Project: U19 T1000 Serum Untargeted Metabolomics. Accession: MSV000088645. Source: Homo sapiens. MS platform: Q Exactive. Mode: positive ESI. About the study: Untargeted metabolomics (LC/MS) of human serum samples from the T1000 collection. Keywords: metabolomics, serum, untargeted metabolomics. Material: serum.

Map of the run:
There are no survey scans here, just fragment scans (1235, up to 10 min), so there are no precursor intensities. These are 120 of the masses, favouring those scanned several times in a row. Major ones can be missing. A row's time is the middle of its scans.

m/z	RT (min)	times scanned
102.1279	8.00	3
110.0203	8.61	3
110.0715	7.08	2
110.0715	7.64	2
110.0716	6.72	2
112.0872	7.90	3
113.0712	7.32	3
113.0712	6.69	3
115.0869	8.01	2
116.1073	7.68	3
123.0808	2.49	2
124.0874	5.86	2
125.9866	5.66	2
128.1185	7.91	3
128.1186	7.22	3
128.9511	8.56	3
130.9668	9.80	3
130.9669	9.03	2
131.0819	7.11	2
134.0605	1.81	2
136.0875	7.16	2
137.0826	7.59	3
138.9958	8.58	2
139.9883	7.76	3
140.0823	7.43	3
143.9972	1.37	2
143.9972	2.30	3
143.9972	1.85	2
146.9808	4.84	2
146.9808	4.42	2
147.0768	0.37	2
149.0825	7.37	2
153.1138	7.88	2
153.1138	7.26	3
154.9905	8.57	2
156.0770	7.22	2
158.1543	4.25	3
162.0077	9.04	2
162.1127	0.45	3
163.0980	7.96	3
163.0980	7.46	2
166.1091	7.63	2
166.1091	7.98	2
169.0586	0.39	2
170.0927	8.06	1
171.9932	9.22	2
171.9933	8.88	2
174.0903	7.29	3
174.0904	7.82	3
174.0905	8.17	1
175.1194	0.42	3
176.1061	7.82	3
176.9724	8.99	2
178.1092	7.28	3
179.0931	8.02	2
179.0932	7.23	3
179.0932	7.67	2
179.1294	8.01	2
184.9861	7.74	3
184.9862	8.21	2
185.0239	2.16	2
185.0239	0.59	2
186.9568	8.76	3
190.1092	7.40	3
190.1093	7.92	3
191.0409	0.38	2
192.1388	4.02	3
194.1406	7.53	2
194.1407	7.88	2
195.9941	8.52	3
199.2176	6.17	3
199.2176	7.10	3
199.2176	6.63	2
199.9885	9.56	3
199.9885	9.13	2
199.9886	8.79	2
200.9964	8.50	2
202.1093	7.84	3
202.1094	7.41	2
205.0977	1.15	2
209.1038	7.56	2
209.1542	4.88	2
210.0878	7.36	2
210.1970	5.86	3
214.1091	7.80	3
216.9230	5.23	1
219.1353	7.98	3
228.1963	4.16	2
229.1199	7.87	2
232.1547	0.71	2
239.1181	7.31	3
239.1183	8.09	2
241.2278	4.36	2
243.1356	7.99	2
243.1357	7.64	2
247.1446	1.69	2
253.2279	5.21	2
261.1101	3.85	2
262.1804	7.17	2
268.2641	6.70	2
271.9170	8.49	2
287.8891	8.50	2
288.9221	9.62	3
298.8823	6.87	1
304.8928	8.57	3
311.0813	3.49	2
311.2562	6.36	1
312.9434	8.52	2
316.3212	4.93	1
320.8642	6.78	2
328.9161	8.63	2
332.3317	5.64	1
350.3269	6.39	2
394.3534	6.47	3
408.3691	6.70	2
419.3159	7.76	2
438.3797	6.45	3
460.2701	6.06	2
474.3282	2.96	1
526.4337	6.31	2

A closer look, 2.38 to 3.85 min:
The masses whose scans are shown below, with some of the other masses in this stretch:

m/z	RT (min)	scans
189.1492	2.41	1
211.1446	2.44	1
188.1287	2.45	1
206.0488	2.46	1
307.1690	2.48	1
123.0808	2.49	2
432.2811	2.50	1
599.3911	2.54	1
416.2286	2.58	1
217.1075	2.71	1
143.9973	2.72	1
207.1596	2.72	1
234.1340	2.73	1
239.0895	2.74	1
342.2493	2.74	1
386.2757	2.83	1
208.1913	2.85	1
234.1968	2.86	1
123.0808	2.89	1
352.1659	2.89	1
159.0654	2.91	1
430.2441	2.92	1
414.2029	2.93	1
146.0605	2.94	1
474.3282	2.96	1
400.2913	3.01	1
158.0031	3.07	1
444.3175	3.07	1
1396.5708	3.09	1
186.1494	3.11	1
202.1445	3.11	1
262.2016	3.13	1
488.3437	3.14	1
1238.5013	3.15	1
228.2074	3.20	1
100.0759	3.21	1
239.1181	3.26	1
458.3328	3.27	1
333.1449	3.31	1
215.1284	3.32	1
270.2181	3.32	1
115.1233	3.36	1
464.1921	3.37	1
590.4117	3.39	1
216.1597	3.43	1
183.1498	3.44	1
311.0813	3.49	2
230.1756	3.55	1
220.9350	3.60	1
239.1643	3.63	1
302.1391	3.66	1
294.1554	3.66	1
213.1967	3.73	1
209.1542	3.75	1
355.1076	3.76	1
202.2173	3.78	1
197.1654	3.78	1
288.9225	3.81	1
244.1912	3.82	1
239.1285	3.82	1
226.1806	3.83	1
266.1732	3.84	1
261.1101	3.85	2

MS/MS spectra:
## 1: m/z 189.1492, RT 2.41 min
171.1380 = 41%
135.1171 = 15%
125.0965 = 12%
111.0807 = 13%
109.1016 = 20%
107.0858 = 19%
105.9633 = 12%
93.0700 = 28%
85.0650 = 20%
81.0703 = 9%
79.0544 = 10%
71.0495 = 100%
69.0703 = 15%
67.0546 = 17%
Likely formula C10H20O3 ([M+H]+, ion C10H21O3+).
Peak formulas, by exact mass: 67.0546 C5H7+; 69.0703 C5H9+ loss of C5H12O3; 71.0495 C4H7O+ loss of C6H14O2; 79.0544 C6H7+; 81.0703 C6H9+; 85.0650 C5H9O+ loss of C5H12O2; 93.0700 C7H9+; 107.0858 C8H11+; 109.1016 C8H13+; 111.0807 C7H11O+; 125.0965 C8H13O+; 135.1171 C10H15+ loss of 3 H2O; 171.1380 C10H19O2+ loss of H2O
Possible structures for C10H20O3 [M+H]+ (probability): 10-Hydroxydecanoic acid, O=C(O)CCCCCCCCCO, p=0.06; 2,6-Dimethyl-7-octene-2,3,6-triol, C=CC(C)(O)CCC(O)C(C)(C)O, p=0.04; something else, p=0.90

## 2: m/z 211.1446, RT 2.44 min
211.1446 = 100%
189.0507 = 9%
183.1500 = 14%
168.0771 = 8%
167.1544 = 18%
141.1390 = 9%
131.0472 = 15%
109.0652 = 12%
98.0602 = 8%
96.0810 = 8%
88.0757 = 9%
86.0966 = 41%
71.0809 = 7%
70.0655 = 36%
Ion formula C11H19N2O2+; adduct and structure open. Likely class: Carboxylic acids and derivatives.
Peak formulas, by exact mass: 70.0655 C4H8N+ loss of C7H11NO2; 86.0966 C5H12N+ loss of C6H7NO2; 88.0757 C4H10NO+ loss of C7H9NO; 96.0810 C6H10N+ loss of C5H9NO2; 98.0602 C5H8NO+ loss of C6H11NO; 109.0652 C7H9O+ loss of C4H10N2O; 141.1390 C8H17N2+ loss of C3H2O2; 167.1544 C10H19N2+ loss of CO2; 183.1500 C10H19N2O+ loss of CO; 211.1446 precursor
Possible structures for C11H18N2O2 [M+H]+ (probability): Cyclo(proline-leucine), CC(C)CC1NC(=O)C2CCCN2C1=O, p=0.34; something else, p=0.66

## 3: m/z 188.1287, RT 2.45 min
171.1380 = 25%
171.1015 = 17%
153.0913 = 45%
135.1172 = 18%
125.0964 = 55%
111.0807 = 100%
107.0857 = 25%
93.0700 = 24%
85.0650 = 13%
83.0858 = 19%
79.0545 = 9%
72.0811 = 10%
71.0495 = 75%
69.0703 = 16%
Ion formula C9H18NO3+; adduct and structure open.
Peak formulas, by exact mass: 69.0703 C5H9+ loss of C4H9NO3; 71.0495 C4H7O+ loss of C5H11NO2; 72.0811 C4H10N+ loss of C5H8O3; 79.0545 C6H7+; 83.0858 C6H11+ loss of C3H7NO3; 85.0650 C5H9O+ loss of C4H9NO2; 93.0700 C7H9+; 107.0857 C8H11+; 111.0807 C7H11O+ loss of C2H7NO2; 125.0964 C8H13O+ loss of CH5NO2; 153.0913 C9H13O2+ loss of H2O + NH3; 171.1015 C9H15O3+ loss of NH3

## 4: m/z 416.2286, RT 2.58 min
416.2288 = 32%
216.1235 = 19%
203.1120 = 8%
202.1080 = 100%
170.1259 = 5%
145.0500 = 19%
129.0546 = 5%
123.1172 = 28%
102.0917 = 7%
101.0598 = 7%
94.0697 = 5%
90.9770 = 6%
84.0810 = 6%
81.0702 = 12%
Likely formula C20H33NO8 ([M+H]+, ion C20H34NO8+).
Peak formulas, by exact mass: 81.0702 C6H9+; 84.0810 C5H10N+; 101.0598 C5H9O2+; 102.0917 C5H12NO+; 123.1172 C9H15+; 129.0546 C6H9O3+; 145.0500 C6H9O4+; 202.1080 C9H16NO4+; 216.1235 C10H18NO4+; 416.2288 precursor
Possible structures for C20H33NO8 [M+H]+ (probability): COC(=O)CCC(=O)OC1CC(C)(C)N(CCOC(=O)CCC(=O)O)C(C)(C)C1 (in silico), p=0.21; something else, p=0.79

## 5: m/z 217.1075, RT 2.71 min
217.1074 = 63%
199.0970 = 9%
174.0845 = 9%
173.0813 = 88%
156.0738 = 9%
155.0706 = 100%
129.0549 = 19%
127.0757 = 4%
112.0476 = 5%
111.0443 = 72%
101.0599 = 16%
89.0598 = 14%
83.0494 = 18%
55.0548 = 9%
Ion formula C10H17O5+; adduct and structure open.
Peak formulas, by exact mass: 55.0548 C4H7+ loss of C6H10O5; 83.0494 C5H7O+ loss of C5H10O4; 89.0598 C4H9O2+ loss of C6H8O3; 101.0599 C5H9O2+ loss of C5H8O3; 111.0443 C6H7O2+ loss of C4H10O3; 127.0757 C7H11O2+ loss of C3H6O3; 129.0549 C6H9O3+ loss of C4H8O2; 155.0706 C8H11O3+ loss of C2H6O2; 173.0813 C8H13O4+ loss of C2H4O; 199.0970 C10H15O4+ loss of H2O; 217.1074 precursor

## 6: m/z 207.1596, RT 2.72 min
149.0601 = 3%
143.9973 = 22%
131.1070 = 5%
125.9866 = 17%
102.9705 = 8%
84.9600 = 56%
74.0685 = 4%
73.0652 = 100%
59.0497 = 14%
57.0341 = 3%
Likely formula C10H22O4 ([M+H]+, ion C10H23O4+). Likely class: Organooxygen compounds.
Peak formulas, by exact mass: 59.0497 C3H7O+ loss of C7H16O3; 73.0652 C4H9O+ loss of C6H14O3; 131.1070 C7H15O2+ loss of C3H8O2
Possible structures for C10H22O4 [M+H]+ (probability): COCC(C)OCC(C)OCC(C)O, p=0.48; 2-[2-(2-methoxypropoxy)propoxy]propan-1-ol, COC(C)COC(C)COC(C)CO, p=0.11; 2-[1-(1-methoxypropan-2-yloxy)propan-2-yloxy]propan-1-ol, COCC(C)OCC(C)OC(C)CO, p=0.04; 1-[1-(2-methoxypropoxy)propan-2-yloxy]propan-2-ol, COC(C)COCC(C)OCC(C)O, p=0.04; something else, p=0.33

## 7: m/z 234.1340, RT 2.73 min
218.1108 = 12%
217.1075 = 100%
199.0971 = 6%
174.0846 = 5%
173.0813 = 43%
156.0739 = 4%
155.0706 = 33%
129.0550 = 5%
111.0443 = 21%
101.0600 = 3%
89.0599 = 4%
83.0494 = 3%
Ion formula C10H20NO5+; adduct and structure open.
Peak formulas, by exact mass: 89.0599 C4H9O2+ loss of C6H11NO3; 111.0443 C6H7O2+; 129.0550 C6H9O3+ loss of C4H11NO2; 155.0706 C8H11O3+; 173.0813 C8H13O4+ loss of C2H7NO; 199.0971 C10H15O4+ loss of H2O + NH3; 217.1075 C10H17O5+ loss of NH3

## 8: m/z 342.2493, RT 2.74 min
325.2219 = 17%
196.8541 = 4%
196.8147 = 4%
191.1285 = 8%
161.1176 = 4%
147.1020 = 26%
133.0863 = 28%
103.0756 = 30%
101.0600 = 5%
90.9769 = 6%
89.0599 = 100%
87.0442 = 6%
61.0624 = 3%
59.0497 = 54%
Likely formula C15H32O7 ([M+NH4]+, ion C15H36NO7+). Likely class: Organooxygen compounds.
Peak formulas, by exact mass: 59.0497 C3H7O+; 87.0442 C4H7O2+; 89.0599 C4H9O2+; 101.0600 C5H9O2+; 103.0756 C5H11O2+; 133.0863 C6H13O3+; 147.1020 C7H15O3+; 325.2219 C15H33O7+ loss of NH3
Possible structures for C15H32O7 [M+NH4]+ (probability): CCOCCOCCOCCOCCOCCOCCOC, p=0.11; COCCOCCCOCCOCCOCCOCCOC (in silico), p=0.08; OCCCOCCCOCCCOCCOCCOCCO (in silico), p=0.03; something else, p=0.78

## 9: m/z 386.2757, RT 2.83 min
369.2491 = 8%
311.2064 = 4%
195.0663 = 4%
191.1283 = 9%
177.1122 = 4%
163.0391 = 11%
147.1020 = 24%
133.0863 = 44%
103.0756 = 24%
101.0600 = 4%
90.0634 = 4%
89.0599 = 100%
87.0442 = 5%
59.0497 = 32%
Likely formula C17H36O8 ([M+NH4]+, ion C17H40NO8+). Likely class: Organooxygen compounds.
Peak formulas, by exact mass: 59.0497 C3H7O+; 87.0442 C4H7O2+; 89.0599 C4H9O2+; 103.0756 C5H11O2+; 133.0863 C6H13O3+; 147.1020 C7H15O3+; 191.1283 C9H19O4+; 369.2491 C17H37O8+ loss of NH3

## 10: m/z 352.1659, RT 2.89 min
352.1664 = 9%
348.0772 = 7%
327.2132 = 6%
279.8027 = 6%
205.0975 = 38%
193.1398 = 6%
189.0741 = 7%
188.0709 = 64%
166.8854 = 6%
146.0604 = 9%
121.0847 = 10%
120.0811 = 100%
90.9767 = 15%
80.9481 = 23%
[M+H]+ of C20H21N3O3: H-phe-trp-oh, NC(Cc1ccccc1)C(=O)NC(Cc1c[nH]c2ccccc12)C(=O)O, or an isomer much like it. Likely class: Carboxylic acids and derivatives.
Peak formulas, by exact mass: 120.0811 C8H10N+; 146.0604 C9H8NO+; 188.0709 C11H10NO2+ loss of C9H12N2O; 205.0975 C11H13N2O2+ loss of C9H9NO; 352.1664 precursor

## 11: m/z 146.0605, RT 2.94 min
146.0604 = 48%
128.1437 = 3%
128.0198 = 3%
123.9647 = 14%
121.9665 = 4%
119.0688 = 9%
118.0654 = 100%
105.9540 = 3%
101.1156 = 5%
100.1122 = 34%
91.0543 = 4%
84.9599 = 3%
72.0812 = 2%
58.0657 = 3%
Ion formula C9H8NO+; adduct and structure open. Likely class: Indoles and derivatives.
Peak formulas, by exact mass: 91.0543 C7H7+ loss of C2HNO; 118.0654 C8H8N+ loss of CO; 146.0604 precursor

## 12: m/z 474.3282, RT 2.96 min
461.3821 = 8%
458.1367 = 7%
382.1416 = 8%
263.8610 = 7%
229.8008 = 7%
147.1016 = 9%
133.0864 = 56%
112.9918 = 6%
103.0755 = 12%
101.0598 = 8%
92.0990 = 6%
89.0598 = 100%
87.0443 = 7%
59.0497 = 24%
Likely formula C21H44O10 ([M+NH4]+, ion C21H48NO10+). Likely class: Organooxygen compounds.
Peak formulas, by exact mass: 59.0497 C3H7O+; 87.0443 C4H7O2+; 89.0598 C4H9O2+; 101.0598 C5H9O2+; 103.0755 C5H11O2+; 133.0864 C6H13O3+; 147.1016 C7H15O3+
Possible structures for C21H44O10 [M+NH4]+ (probability): CCOCCOCCOCCOCCOCCOCCOCCOCCOCCOC, p=0.12; something else, p=0.88

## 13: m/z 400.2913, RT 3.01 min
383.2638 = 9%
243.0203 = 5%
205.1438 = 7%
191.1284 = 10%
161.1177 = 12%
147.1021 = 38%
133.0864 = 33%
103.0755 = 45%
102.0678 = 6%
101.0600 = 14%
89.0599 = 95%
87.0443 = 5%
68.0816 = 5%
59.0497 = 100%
Likely formula C18H38O8 ([M+NH4]+, ion C18H42NO8+). Likely class: Organooxygen compounds.
Peak formulas, by exact mass: 59.0497 C3H7O+; 87.0443 C4H7O2+; 89.0599 C4H9O2+; 101.0600 C5H9O2+; 103.0755 C5H11O2+; 133.0864 C6H13O3+; 147.1021 C7H15O3+; 161.1177 C8H17O3+; 191.1284 C9H19O4+; 205.1438 C10H21O4+; 383.2638 C18H39O8+ loss of NH3

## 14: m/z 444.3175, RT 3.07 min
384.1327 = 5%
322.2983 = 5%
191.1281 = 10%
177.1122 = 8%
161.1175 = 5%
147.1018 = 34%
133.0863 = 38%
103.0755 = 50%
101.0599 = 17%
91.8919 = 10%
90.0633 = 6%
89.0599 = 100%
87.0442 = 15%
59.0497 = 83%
Likely formula C20H42O9 ([M+NH4]+, ion C20H46NO9+). Likely class: Organooxygen compounds.
Peak formulas, by exact mass: 59.0497 C3H7O+; 87.0442 C4H7O2+; 89.0599 C4H9O2+; 101.0599 C5H9O2+; 103.0755 C5H11O2+; 133.0863 C6H13O3+; 147.1018 C7H15O3+; 161.1175 C8H17O3+; 177.1122 C8H17O4+; 191.1281 C9H19O4+

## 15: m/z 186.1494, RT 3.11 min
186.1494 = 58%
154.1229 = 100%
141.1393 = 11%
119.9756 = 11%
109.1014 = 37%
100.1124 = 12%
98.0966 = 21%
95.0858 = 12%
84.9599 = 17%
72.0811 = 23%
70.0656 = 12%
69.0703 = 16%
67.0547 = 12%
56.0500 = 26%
Likely formula C10H19NO2 ([M+H]+, ion C10H20NO2+).
Peak formulas, by exact mass: 56.0500 C3H6N+ loss of C7H14O2; 67.0547 C5H7+ loss of C5H13NO2; 69.0703 C5H9+ loss of C5H11NO2; 70.0656 C4H8N+ loss of C6H12O2; 72.0811 C4H10N+ loss of C6H10O2; 95.0858 C7H11+ loss of C3H9NO2; 98.0966 C6H12N+ loss of C4H8O2; 100.1124 C6H14N+ loss of C4H6O2; 109.1014 C8H13+ loss of C2H7NO2; 154.1229 C9H16NO+ loss of CH4O; 186.1494 precursor
Possible structures for C10H19NO2 [M+H]+ (probability): methyl 2-[1-(aminomethyl)cyclohexyl]acetate, COC(=O)CC1(CN)CCCCC1, p=0.23; something else, p=0.77

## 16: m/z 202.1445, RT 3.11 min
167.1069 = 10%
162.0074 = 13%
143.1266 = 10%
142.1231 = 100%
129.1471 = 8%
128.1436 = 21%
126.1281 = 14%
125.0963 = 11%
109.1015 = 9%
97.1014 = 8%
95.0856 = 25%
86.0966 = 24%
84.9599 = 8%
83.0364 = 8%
Ion formula C10H20NO3+; adduct and structure open.
Peak formulas, by exact mass: 86.0966 C5H12N+ loss of C5H8O3; 95.0856 C7H11+ loss of C3H9NO3; 97.1014 C7H13+ loss of C3H7NO3; 109.1015 C8H13+ loss of C2H7NO3; 125.0963 C8H13O+ loss of C2H7NO2; 126.1281 C8H16N+ loss of C2H4O3; 128.1436 C8H18N+ loss of C2H2O3; 142.1231 C8H16NO+ loss of C2H4O2; 167.1069 C10H15O2+ loss of H2O + NH3

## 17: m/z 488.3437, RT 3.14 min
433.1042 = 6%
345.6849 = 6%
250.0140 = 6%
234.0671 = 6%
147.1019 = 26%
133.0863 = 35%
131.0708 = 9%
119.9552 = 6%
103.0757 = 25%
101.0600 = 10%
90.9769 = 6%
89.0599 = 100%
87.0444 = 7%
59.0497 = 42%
Likely formula C22H46O10 ([M+NH4]+, ion C22H50NO10+). Likely class: Organooxygen compounds.
Peak formulas, by exact mass: 59.0497 C3H7O+; 87.0444 C4H7O2+; 89.0599 C4H9O2+; 101.0600 C5H9O2+; 103.0757 C5H11O2+; 131.0708 C6H11O3+; 133.0863 C6H13O3+; 147.1019 C7H15O3+
Possible structures for C22H46O10 [M+NH4]+ (probability): CCCOCCOCCOCCOCCOCCOCCOCCOCCOCCOC, p=0.28; COCCOCCOCCOCCOCCOCCOCCOCCOCCOC(C)C, p=0.11; something else, p=0.61

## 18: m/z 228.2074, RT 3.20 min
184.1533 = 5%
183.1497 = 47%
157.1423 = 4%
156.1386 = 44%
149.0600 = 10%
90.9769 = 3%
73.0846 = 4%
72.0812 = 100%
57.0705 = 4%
Ion formula C12H26N3O+; adduct and structure open.
Peak formulas, by exact mass: 57.0705 C4H9+ loss of C8H17N3O; 72.0812 C4H10N+ loss of C8H16N2O; 156.1386 C9H18NO+ loss of C3H8N2; 183.1497 C10H19N2O+ loss of C2H7N

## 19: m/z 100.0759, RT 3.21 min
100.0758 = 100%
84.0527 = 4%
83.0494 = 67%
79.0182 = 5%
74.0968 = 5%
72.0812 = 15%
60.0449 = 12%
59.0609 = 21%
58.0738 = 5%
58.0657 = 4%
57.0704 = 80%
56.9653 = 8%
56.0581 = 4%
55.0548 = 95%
Ion formula C5H10NO+; adduct and structure open.
Peak formulas, by exact mass: 55.0548 C4H7+ loss of CH3NO; 57.0704 C4H9+ loss of HNCO; 58.0657 C3H8N+ loss of C2H2O; 60.0449 C2H6NO+ loss of C3H4; 72.0812 C4H10N+ loss of CO; 83.0494 C5H7O+ loss of NH3; 100.0758 precursor

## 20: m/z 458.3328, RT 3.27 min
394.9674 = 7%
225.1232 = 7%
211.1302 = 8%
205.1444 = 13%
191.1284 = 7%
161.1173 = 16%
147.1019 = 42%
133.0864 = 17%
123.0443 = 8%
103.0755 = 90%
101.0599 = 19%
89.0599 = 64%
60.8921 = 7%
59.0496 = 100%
Likely formula C21H44O9 ([M+NH4]+, ion C21H48NO9+). Likely class: Organooxygen compounds.
Peak formulas, by exact mass: 59.0496 C3H7O+; 89.0599 C4H9O2+; 101.0599 C5H9O2+; 103.0755 C5H11O2+; 123.0443 C7H7O2+; 133.0864 C6H13O3+; 147.1019 C7H15O3+; 161.1173 C8H17O3+; 191.1284 C9H19O4+; 205.1444 C10H21O4+
Possible structures for C21H44O9 [M+NH4]+ (probability): CCCCOCCOCCOCCOCCOCCOCCOCCOCCOC, p=0.17; something else, p=0.83

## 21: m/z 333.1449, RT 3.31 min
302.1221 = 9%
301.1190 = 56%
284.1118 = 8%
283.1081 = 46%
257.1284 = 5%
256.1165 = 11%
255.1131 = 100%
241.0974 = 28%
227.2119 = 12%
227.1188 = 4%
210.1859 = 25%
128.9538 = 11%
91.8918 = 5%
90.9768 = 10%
Likely formula C17H20N2O5 ([M+H]+, ion C17H21N2O5+).
Peak formulas, by exact mass: 241.0974 C14H13N2O2+ loss of C3H8O3; 255.1131 C15H15N2O2+ loss of C2H6O3; 257.1284 C15H17N2O2+ loss of C2H4O3; 283.1081 C16H15N2O3+; 301.1190 C16H17N2O4+ loss of CH4O

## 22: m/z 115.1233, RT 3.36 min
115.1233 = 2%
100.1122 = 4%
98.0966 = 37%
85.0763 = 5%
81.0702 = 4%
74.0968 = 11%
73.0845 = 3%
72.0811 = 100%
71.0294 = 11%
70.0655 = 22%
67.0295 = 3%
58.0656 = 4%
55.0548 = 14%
Likely formula C6H14N2 ([M+H]+, ion C6H15N2+).
Peak formulas, by exact mass: 55.0548 C4H7+ loss of C2H8N2; 58.0656 C3H8N+ loss of C3H7N; 70.0655 C4H8N+ loss of C2H7N; 72.0811 C4H10N+ loss of C2H5N; 74.0968 C4H12N+ loss of C2H3N; 85.0763 C4H9N2+ loss of C2H6; 98.0966 C6H12N+ loss of NH3; 115.1233 precursor
Possible structures for C6H14N2 [M+H]+ (probability): 2-(butylideneamino)ethanamine, CCCC=NCCN, p=0.11; 2,3-dimethylpiperazine, CC1NCCNC1C, p=0.03; something else, p=0.86

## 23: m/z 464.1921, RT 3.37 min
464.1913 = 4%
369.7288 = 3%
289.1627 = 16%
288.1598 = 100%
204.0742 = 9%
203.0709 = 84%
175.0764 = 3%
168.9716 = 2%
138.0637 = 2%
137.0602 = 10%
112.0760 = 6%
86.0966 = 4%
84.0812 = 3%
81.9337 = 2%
Likely formula C23H29NO9 ([M+H]+, ion C23H30NO9+). Likely class: Organooxygen compounds.
Peak formulas, by exact mass: 86.0966 C5H12N+; 112.0760 C6H10NO+; 137.0602 C8H9O2+; 203.0709 C12H11O3+; 288.1598 C17H22NO3+ loss of C6H8O6; 464.1913 precursor
Possible structures for C23H29NO9 [M+H]+ (probability): COc1cc(C=CC=CC(=O)N2CCCCC2)ccc1OC1OC(C(=O)O)C(O)C(O)C1O (in silico), p=0.21; COc1ccc(C=CC=CC(=O)N2CCCCC2)cc1OC1OC(C(=O)O)C(O)C(O)C1O (in silico), p=0.03; something else, p=0.76

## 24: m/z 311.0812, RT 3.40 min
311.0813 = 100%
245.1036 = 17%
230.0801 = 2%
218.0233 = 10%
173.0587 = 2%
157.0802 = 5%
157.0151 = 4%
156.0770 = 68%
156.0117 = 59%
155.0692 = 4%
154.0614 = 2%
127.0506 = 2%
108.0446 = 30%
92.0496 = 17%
Neutral formula C12H14N4O4S ([M+H]+); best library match Sulfadimethoxine, SMILES c1cc(S(=O)(=O)Nc2cc(OC)nc(OC)n2)ccc1N. Could also be Sulfadoxine (COc1ncnc(NS(=O)(=O)c2ccc(N)cc2)c1OC). Compound class: Benzenoids > Benzene and substituted derivatives.
Peak formulas, by exact mass: 92.0496 C6H6N+; 108.0446 C6H6NO+; 127.0506 C5H7N2O2+ loss of C7H8N2O2S; 154.0614 C6H8N3O2+ loss of C6H7NO2S; 156.0117 C6H6NO2S+ loss of C6H9N3O2; 156.0770 C6H10N3O2+ loss of C6H5NO2S; 218.0233 C6H8N3O4S+ loss of C6H7N; 245.1036 C12H13N4O2+ loss of H2O2S; 311.0813 precursor

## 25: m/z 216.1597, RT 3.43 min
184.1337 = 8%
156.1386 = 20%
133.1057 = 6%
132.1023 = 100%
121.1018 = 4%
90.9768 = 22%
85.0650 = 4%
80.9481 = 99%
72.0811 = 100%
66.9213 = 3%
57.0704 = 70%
Likely formula C11H21NO3 ([M+H]+, ion C11H22NO3+). Likely class: Carboxylic acids and derivatives.
Peak formulas, by exact mass: 57.0704 C4H9+ loss of C7H13NO3; 72.0811 C4H10N+ loss of C7H12O3; 85.0650 C5H9O+ loss of C6H13NO2; 132.1023 C6H14NO2+ loss of C5H8O; 156.1386 C9H18NO+ loss of C2H4O2; 184.1337 C10H18NO2+ loss of CH4O

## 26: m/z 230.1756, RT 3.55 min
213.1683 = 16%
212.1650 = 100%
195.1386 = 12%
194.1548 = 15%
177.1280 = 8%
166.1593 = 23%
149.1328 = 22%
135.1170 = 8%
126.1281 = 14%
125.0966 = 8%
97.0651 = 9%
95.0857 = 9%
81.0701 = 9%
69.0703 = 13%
Likely formula C12H23NO3 ([M+H]+, ion C12H24NO3+). Likely class: Fatty Acyls.
Peak formulas, by exact mass: 69.0703 C5H9+ loss of C7H15NO3; 81.0701 C6H9+ loss of C6H15NO3; 95.0857 C7H11+ loss of C5H13NO3; 97.0651 C6H9O+ loss of C6H15NO2; 125.0966 C8H13O+ loss of C4H11NO2; 126.1281 C8H16N+ loss of C4H8O3; 135.1170 C10H15+; 149.1328 C11H17+; 166.1593 C11H20N+ loss of CH2O2 + H2O; 177.1280 C12H17O+ loss of 2 H2O + NH3; 194.1548 C12H20NO+ loss of 2 H2O; 195.1386 C12H19O2+ loss of H2O + NH3; 212.1650 C12H22NO2+ loss of H2O
Possible structures for C12H23NO3 [M+H]+ (probability): 12-amino-12-oxododecanoic acid, NC(=O)CCCCCCCCCCC(=O)O (in silico), p=0.21; something else, p=0.79

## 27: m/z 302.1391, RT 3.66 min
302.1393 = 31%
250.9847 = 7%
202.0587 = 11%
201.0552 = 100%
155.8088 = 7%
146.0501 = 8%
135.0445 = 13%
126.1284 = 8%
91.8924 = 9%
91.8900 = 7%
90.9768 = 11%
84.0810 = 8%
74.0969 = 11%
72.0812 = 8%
Likely formula C17H19NO4 ([M+H]+, ion C17H20NO4+). Likely class: Benzodioxoles.
Peak formulas, by exact mass: 72.0812 C4H10N+; 74.0969 C4H12N+; 84.0810 C5H10N+; 135.0445 C8H7O2+ loss of C9H13NO2; 201.0552 C12H9O3+ loss of C5H11NO; 302.1393 precursor
Possible structures for C17H19NO4 [M+H]+ (probability): O=C(C=CC=Cc1ccc2c(c1)OCO2)N1CCC(O)CC1, p=0.15; O=C(C=CC=Cc1ccc2c(c1)OCO2)N1CCCC(O)C1, p=0.05; O=C(C=CC=Cc1ccc2c(c1)OCO2)NCC1CCCO1 (in silico), p=0.03; something else, p=0.77

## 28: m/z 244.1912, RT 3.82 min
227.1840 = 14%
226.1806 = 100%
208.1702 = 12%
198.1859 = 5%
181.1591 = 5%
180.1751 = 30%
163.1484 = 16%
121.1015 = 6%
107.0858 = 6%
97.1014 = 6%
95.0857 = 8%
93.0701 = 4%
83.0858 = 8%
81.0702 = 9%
Likely formula C13H25NO3 ([M+H]+, ion C13H26NO3+). Likely class: Fatty Acyls.
Peak formulas, by exact mass: 81.0702 C6H9+ loss of C7H17NO3; 83.0858 C6H11+ loss of C7H15NO3; 93.0701 C7H9+; 95.0857 C7H11+ loss of C6H15NO3; 97.1014 C7H13+ loss of C6H13NO3; 107.0858 C8H11+; 121.1015 C9H13+; 163.1484 C12H19+; 180.1751 C12H22N+ loss of CH2O2 + H2O; 181.1591 C12H21O+ loss of CH5NO2; 198.1859 C12H24NO+ loss of CH2O2; 208.1702 C13H22NO+ loss of 2 H2O; 226.1806 C13H24NO2+ loss of H2O
Possible structures for C13H25NO3 [M+H]+ (probability): 13-amino-13-oxotridecanoic acid, NC(=O)CCCCCCCCCCCC(=O)O (in silico), p=0.21; something else, p=0.79

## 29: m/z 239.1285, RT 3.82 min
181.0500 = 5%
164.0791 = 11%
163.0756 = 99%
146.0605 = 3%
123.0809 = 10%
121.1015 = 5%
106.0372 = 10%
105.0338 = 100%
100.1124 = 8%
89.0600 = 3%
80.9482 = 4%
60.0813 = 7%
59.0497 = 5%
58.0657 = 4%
Likely formula C13H18O4 ([M+H]+, ion C13H19O4+).
Peak formulas, by exact mass: 59.0497 C3H7O+ loss of C10H12O3; 105.0338 C7H5O+ loss of C6H14O3; 121.1015 C9H13+ loss of C4H6O4; 123.0809 C8H11O+ loss of C5H8O3; 163.0756 C10H11O2+ loss of C3H8O2; 181.0500 C9H9O4+ loss of C4H10
Possible structures for C13H18O4 [M+H]+ (probability): 2-[2-(2-methoxyethoxy)ethoxy]-1-phenylethanone, COCCOCCOCC(=O)c1ccccc1, p=0.14; 1-(2-hydroxypropoxy)propan-2-yl benzoate, CC(O)COCC(C)OC(=O)c1ccccc1, p=0.09; something else, p=0.77

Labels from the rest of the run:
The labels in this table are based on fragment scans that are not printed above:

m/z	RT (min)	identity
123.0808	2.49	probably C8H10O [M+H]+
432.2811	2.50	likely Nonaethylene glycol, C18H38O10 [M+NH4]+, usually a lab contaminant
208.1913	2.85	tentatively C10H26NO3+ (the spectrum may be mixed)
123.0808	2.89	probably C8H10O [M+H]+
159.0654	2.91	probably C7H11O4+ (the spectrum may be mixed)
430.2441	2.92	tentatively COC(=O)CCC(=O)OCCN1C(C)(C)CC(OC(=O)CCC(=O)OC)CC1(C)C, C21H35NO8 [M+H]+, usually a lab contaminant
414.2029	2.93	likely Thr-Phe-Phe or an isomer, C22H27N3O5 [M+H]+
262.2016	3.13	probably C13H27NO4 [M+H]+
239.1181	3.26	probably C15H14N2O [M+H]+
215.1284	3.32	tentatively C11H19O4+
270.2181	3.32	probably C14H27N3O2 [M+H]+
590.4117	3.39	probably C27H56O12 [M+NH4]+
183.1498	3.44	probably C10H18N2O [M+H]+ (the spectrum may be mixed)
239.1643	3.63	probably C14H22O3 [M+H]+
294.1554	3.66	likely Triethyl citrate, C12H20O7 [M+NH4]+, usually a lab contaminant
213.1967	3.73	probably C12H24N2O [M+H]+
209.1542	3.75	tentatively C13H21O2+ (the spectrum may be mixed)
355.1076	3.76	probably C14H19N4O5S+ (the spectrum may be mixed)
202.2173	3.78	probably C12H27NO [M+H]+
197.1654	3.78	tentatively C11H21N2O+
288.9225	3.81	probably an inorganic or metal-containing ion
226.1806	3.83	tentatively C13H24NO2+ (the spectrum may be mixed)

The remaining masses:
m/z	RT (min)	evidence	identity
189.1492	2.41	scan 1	probably C10H20O3 [M+H]+
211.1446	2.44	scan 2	C11H19N2O2+
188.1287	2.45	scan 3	C9H18NO3+
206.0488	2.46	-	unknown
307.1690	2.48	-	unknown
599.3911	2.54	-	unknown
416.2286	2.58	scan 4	probably C20H33NO8 [M+H]+
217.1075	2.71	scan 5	C10H17O5+
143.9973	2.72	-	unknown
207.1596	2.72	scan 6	probably C10H22O4 [M+H]+
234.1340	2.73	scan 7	C10H20NO5+
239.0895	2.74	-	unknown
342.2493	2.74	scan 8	probably C15H32O7 [M+NH4]+
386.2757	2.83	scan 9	probably C17H36O8 [M+NH4]+
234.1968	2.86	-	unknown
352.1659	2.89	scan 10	H-phe-trp-oh or an isomer, C20H21N3O3 [M+H]+
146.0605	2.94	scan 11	C9H8NO+
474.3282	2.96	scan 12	probably C21H44O10 [M+NH4]+
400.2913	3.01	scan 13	probably C18H38O8 [M+NH4]+
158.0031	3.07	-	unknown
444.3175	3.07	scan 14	probably C20H42O9 [M+NH4]+
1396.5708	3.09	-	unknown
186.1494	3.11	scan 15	probably C10H19NO2 [M+H]+
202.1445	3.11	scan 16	C10H20NO3+
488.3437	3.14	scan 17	probably C22H46O10 [M+NH4]+
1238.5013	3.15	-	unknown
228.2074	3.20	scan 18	C12H26N3O+
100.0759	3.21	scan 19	C5H10NO+
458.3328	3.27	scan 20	probably C21H44O9 [M+NH4]+
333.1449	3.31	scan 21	probably C17H20N2O5 [M+H]+
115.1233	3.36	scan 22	probably C6H14N2 [M+H]+
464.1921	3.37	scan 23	probably C23H29NO9 [M+H]+
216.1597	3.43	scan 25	probably C11H21NO3 [M+H]+
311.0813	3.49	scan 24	putatively Sulfadimethoxine or an isomer, C12H14N4O4S [M+H]+, often an added standard
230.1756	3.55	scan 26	probably C12H23NO3 [M+H]+
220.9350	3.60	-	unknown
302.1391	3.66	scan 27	probably C17H19NO4 [M+H]+
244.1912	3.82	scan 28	probably C13H25NO3 [M+H]+
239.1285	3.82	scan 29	probably C13H18O4 [M+H]+
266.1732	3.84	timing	probably [M+Na]+ of the molecule that gives 244.1912 (C13H25NO3)
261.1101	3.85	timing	probably [M+Na]+ of the molecule that gives 239.1285 (C13H18O4)

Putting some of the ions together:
- At 3.82 min, 2 masses probably come from one molecule, C13H25NO3: 244.1912 [M+H]+ and 266.1732 [M+Na]+.
- At 3.82 min, 2 masses probably come from one molecule, C13H18O4: 239.1285 [M+H]+ and 261.1101 [M+Na]+.